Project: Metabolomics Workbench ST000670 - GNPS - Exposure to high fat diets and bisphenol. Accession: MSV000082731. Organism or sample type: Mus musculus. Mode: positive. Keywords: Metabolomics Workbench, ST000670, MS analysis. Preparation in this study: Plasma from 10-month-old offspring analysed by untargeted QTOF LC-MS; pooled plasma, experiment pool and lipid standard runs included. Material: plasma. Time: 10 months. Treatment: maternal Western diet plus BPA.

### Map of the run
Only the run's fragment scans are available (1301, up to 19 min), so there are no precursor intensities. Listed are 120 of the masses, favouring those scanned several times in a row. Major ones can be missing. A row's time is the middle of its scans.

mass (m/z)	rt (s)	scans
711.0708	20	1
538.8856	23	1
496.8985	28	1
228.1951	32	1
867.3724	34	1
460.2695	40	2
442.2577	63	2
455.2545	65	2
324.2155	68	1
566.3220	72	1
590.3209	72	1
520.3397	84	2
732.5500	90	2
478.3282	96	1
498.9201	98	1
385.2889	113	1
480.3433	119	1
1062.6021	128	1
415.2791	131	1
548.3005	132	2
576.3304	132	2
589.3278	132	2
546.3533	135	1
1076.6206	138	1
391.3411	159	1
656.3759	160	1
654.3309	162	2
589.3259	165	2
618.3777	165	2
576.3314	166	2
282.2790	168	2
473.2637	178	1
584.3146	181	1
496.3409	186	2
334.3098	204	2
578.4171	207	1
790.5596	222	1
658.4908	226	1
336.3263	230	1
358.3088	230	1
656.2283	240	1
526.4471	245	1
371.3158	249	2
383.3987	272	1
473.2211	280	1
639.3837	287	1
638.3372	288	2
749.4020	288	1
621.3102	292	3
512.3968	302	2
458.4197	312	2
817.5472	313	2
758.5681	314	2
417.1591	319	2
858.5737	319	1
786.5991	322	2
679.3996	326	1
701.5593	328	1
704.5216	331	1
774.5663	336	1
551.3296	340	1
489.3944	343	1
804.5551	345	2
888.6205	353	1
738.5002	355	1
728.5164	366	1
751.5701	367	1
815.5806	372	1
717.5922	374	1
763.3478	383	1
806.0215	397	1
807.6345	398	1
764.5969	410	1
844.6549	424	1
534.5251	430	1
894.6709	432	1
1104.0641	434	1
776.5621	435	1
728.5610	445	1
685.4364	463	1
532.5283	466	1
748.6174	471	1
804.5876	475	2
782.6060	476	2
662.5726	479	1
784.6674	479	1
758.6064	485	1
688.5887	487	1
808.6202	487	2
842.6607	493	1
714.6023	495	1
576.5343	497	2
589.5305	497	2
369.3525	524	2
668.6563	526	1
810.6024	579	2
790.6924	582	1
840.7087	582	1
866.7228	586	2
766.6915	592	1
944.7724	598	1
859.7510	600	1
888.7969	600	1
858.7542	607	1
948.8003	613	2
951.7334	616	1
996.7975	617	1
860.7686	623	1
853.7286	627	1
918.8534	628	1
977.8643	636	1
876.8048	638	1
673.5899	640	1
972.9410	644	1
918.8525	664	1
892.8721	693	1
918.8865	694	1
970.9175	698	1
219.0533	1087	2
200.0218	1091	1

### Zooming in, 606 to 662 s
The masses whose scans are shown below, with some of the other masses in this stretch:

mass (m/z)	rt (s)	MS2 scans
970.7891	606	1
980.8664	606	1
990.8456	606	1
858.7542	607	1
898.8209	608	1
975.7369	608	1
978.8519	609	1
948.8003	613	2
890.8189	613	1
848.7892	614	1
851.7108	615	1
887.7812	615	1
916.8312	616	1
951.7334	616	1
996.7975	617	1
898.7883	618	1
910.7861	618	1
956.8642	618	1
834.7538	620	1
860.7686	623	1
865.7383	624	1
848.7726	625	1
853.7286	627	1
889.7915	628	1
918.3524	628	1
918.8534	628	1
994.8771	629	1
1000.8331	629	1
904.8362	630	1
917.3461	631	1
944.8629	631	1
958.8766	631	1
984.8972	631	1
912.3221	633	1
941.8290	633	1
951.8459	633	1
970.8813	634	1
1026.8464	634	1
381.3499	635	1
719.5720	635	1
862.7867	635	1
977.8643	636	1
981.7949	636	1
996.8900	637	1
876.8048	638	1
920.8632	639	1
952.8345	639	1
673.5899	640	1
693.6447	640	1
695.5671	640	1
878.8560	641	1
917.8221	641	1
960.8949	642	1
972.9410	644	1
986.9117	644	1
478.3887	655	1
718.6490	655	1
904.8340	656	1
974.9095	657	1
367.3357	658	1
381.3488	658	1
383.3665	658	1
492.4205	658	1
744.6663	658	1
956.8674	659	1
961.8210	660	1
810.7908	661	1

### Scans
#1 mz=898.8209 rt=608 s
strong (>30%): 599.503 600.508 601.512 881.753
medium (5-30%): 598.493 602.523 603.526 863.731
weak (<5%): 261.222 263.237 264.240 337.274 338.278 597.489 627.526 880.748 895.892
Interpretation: Tentative composition C58H108NO5+. This ion alone may not settle the call.

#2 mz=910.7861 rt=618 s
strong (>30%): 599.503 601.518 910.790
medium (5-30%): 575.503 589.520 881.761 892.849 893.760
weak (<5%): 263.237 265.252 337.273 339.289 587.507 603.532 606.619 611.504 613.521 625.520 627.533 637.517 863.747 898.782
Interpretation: Tentative composition C58H104NO6+.
Annotated peaks:
910.790 = C58H104NO6+ precursor
893.760 = C58H101O6+
881.761 = C57H101O6+
625.520 = C41H69O4+
611.504 = C40H67O4+
603.532 = C39H71O4+
601.518 = C39H69O4+
599.503 = C39H67O4+
589.520 = C38H69O4+
575.503 = C37H67O4+

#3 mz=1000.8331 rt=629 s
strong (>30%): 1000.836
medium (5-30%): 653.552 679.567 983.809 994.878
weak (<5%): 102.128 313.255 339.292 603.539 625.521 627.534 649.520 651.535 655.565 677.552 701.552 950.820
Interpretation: Composition C65H110NO6+; not identified further. Class: Glycerolipids.
Annotated peaks:
1000.836 = C65H110NO6+ precursor
983.809 = C65H107O6+
950.820 = C61H108NO6+
701.552 = C47H73O4+
679.567 = C45H75O4+
677.552 = C45H73O4+
655.565 = C43H75O4+
653.552 = C43H73O4+
651.535 = C43H71O4+
649.520 = C43H69O4+
627.534 = C41H71O4+
625.521 = C41H69O4+
339.292 = C24H37N+•
313.255 = C22H33O+

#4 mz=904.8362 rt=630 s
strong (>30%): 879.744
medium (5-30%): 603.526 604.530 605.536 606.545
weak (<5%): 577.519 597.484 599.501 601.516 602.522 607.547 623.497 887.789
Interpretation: Tentative composition C57H110NO6+.

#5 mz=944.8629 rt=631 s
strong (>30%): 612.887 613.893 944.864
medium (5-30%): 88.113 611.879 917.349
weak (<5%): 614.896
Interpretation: Tentative composition C60H114NO6+. A better scan would help confirm this. Some main peaks are unassigned, so the spectrum may be mixed.

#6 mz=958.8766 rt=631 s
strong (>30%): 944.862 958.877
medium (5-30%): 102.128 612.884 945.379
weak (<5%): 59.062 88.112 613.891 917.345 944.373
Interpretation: Tentative composition C61H116NO6+.
Annotated peaks:
958.877 = C61H116NO6+ precursor
944.862 = C60H114NO6+

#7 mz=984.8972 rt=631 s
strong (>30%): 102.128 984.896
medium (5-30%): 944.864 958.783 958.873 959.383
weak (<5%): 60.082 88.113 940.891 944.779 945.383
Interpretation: Tentative composition C63H118NO6+.

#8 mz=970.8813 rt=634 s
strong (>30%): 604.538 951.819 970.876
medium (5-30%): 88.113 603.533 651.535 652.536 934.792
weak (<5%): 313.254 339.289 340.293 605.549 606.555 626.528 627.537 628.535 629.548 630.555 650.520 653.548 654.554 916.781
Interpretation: Composition C62H116NO6+; not identified further.

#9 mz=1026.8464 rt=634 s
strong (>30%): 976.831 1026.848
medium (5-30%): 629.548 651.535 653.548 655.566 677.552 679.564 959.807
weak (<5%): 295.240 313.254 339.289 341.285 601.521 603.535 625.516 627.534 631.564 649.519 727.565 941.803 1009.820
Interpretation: Tentative composition C67H112NO6+.
Annotated peaks:
1026.848 = C67H112NO6+ precursor
1009.820 = C67H109O6+
976.831 = C63H110NO6+
959.807 = C63H107O6+
727.565 = C49H75O4+
679.564 = C45H75O4+
677.552 = C45H73O4+
655.566 = C43H75O4+
653.548 = C43H73O4+
651.535 = C43H71O4+
649.519 = C43H69O4+
631.564 = C41H75O4+
629.548 = C41H73O4+
339.289 = C21H39O3+

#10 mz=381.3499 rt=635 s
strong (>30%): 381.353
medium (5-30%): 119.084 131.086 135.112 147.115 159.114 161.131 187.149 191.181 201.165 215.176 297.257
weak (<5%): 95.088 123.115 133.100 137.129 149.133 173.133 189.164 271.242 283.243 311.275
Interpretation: Tentative composition C28H45+. A better scan would help confirm this.

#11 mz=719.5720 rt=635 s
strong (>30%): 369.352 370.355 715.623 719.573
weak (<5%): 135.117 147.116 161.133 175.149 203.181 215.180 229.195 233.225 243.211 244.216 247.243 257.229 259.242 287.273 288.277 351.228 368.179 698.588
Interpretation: Tentative composition C49H76NaO2+.

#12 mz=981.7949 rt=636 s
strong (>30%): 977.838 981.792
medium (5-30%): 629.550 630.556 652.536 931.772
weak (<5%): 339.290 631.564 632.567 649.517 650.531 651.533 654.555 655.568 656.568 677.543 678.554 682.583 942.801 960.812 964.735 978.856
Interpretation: Tentative composition C63H106NaO6+. This ion alone may not settle the call. Some main peaks are unassigned, so the spectrum may be mixed.

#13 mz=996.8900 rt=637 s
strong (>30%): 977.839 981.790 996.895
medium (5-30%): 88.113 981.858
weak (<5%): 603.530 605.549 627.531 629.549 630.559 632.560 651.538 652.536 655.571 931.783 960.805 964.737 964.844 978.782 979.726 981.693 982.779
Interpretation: Tentative composition C64H118NO6+. A better scan would help confirm this. Some main peaks are unassigned, so the spectrum may be mixed.

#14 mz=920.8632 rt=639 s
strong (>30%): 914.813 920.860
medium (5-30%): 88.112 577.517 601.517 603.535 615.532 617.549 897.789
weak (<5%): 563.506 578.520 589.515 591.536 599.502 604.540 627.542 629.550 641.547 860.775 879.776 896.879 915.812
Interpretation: Tentative composition C58H114NO6+.

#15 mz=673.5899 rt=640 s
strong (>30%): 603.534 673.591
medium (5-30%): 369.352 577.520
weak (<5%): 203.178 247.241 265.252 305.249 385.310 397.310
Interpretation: Composition C47H77O2+; not identified further. A better scan would help confirm this. Some main peaks are unassigned, so the spectrum may be mixed.

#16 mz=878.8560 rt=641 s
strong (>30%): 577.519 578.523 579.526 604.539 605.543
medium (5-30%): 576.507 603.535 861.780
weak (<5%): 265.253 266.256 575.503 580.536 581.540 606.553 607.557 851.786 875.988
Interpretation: Tentative composition C56H112NO5+.

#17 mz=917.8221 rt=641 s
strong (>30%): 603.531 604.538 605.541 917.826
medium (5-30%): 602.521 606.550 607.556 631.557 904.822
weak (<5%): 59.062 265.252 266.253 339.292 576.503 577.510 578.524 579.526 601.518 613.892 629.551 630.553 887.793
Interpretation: Tentative composition C57H109N2O6+. This ion alone may not settle the call.
Annotated peaks:
917.826 = C57H109N2O6+ precursor
904.822 = C56H108N2O6+•
606.550 = C38H72NO4+
605.541 = C38H71NO4+•

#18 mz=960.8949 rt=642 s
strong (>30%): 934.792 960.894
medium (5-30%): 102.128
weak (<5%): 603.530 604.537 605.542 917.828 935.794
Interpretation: Tentative composition C61H118NO6+. A better scan would help confirm this.

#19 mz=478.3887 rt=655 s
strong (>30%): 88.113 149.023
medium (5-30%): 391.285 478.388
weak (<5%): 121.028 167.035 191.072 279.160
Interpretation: Tentative composition C29H52NO4+.
Annotated peaks:
478.388 = C29H52NO4+ precursor
391.285 = C24H39O4+
149.023 = C8H5O3+
88.113 = C5H14N+

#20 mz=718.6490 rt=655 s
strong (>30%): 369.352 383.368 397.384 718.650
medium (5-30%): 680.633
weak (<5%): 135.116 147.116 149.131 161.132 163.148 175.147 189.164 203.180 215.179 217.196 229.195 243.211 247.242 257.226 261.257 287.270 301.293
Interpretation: [M+NH4]+ of C49H80O2; a weak lead is SE 29:1/20:4, CCC=CCC=CCC=CCC=CCCCCCCC(=O)OC1CCC2(C)C(=CCC3C2CCC2(C)C(C(C)CCC(CC)C(C)C)CCC32)C1 or something close to it. Class: Steroids and steroid derivatives.
Annotated peaks:
718.650 = C49H84NO2+ precursor
680.633 = C46H82NO2+
397.384 = C29H49+
383.368 = C28H47+
369.352 = C27H45+

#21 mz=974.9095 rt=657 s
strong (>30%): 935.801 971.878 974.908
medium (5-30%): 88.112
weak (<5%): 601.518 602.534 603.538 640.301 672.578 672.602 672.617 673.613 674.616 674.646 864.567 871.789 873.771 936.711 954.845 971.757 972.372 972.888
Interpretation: Tentative composition C62H120NO6+. A better scan would help confirm this.

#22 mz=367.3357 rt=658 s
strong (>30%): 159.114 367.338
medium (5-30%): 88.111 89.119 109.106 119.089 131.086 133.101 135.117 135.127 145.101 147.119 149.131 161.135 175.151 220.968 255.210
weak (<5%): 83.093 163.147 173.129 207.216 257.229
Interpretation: Tentative composition C27H43+.

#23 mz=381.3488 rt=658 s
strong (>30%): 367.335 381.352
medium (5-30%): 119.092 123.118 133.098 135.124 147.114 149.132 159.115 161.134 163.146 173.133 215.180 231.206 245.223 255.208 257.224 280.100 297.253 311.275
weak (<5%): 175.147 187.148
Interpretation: Tentative composition C28H45+. A better scan would help confirm this.

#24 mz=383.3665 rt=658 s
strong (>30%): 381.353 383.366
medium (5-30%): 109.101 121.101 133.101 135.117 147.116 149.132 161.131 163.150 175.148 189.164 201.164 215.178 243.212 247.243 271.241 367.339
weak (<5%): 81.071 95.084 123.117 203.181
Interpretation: Small ions: 135.117 C10H15+, 133.101 C10H13+, 123.117 C9H15+, 109.101 C8H13+, 81.071 C6H9+.

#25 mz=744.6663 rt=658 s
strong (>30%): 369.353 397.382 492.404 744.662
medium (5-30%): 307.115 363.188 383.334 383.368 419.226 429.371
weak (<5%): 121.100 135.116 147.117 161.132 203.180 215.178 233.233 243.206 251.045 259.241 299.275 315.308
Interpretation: cholesteryl ester; CE 24:5; C51H82O2; [M+NH4]+. Double-bond position and branching are not determined.
Annotated peaks:
744.662 = C51H86NO2+ precursor
429.371 = C29H49O2+
397.382 = C29H49+
383.368 = C28H47+
383.334 = C27H43O+
369.353 = C27H45+
161.132 = C12H17+

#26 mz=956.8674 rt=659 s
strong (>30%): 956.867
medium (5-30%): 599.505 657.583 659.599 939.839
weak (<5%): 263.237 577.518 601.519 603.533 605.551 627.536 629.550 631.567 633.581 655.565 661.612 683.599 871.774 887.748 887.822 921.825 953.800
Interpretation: triacylglycerol; TG 58:4; C61H110O6; [M+NH4]+. Sum composition; the individual chains are not resolved.
Annotated peaks:
956.867 = C61H114NO6+ precursor
939.839 = C61H111O6+
871.774 = C56H103O6+
659.599 = C43H79O4+
657.583 = C43H77O4+
655.565 = C43H75O4+
631.567 = C41H75O4+
629.550 = C41H73O4+
605.551 = C39H73O4+
601.519 = C39H69O4+
599.505 = C39H67O4+

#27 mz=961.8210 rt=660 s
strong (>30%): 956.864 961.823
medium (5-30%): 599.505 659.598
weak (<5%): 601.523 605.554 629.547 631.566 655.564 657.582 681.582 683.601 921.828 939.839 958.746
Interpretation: Elutes with scan 26, and the two masses fit one molecule, C61H110O6, as [M+NH4]+ there and [M+Na]+ here. The ion is then C61H110NaO6+.

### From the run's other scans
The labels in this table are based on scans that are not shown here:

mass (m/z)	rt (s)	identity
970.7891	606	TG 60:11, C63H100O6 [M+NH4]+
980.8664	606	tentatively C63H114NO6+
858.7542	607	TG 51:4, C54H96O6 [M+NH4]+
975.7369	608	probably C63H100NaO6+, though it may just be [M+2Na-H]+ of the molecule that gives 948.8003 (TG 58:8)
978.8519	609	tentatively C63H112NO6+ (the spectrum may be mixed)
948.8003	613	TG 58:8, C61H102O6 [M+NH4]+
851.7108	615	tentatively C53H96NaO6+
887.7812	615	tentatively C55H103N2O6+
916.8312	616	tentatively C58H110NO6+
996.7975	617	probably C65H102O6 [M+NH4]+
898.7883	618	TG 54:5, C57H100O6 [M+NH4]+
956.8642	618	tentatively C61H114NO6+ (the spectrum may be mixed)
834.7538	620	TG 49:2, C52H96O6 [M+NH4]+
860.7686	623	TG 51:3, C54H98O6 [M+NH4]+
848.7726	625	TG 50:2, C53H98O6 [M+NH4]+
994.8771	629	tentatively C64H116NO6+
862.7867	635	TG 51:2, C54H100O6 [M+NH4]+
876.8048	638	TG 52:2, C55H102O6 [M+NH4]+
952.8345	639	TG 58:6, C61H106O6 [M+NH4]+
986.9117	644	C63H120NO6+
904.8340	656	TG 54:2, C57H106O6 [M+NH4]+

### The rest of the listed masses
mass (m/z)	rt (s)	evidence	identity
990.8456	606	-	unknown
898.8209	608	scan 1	tentatively C58H108NO5+
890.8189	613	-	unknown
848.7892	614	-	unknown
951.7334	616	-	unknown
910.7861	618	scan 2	tentatively C58H104NO6+
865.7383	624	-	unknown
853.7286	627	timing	probably [M+Na]+ of the molecule that gives 848.7726 (TG 50:2)
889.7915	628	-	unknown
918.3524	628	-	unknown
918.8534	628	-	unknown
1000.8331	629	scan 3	C65H110NO6+
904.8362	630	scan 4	tentatively C57H110NO6+
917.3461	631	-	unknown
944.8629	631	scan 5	tentatively C60H114NO6+ (the spectrum may be mixed)
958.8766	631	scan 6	tentatively C61H116NO6+
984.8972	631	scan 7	tentatively C63H118NO6+
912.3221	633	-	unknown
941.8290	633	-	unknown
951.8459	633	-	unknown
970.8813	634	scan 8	probably C62H116NO6+
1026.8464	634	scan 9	tentatively C67H112NO6+
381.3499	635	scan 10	tentatively C28H45+
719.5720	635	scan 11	tentatively C49H76NaO2+
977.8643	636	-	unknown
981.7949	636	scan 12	tentatively C63H106NaO6+ (the spectrum may be mixed)
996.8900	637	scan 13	tentatively C64H118NO6+ (the spectrum may be mixed)
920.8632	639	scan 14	tentatively C58H114NO6+
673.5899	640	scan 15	probably C47H77O2+ (the spectrum may be mixed)
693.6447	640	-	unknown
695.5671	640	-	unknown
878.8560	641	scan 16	tentatively C56H112NO5+
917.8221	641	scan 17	tentatively C57H109N2O6+
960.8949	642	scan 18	tentatively C61H118NO6+
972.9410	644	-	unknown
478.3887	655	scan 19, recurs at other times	tentatively C29H52NO4+ (perhaps background, or a peak's tail)
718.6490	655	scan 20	tentatively SE 29:1/20:4 or an isomer, C49H80O2 [M+NH4]+
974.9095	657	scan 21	tentatively C62H120NO6+
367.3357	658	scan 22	tentatively C27H43+
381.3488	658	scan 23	tentatively C28H45+
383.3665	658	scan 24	unknown
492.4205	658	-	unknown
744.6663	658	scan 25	CE 24:5, C51H82O2 [M+NH4]+
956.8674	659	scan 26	TG 58:4, C61H110O6 [M+NH4]+
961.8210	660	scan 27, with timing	probably [M+Na]+ of the molecule that gives 956.8674 (TG 58:4)
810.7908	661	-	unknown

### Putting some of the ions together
- At 625 s, 2 masses probably come from one molecule, TG 50:2 (C53H98O6): 848.7726 [M+NH4]+ and 853.7286 [M+Na]+.
- At 659 s, 2 masses probably come from one molecule, TG 58:4 (C61H110O6): 956.8674 [M+NH4]+ and 961.8210 [M+Na]+.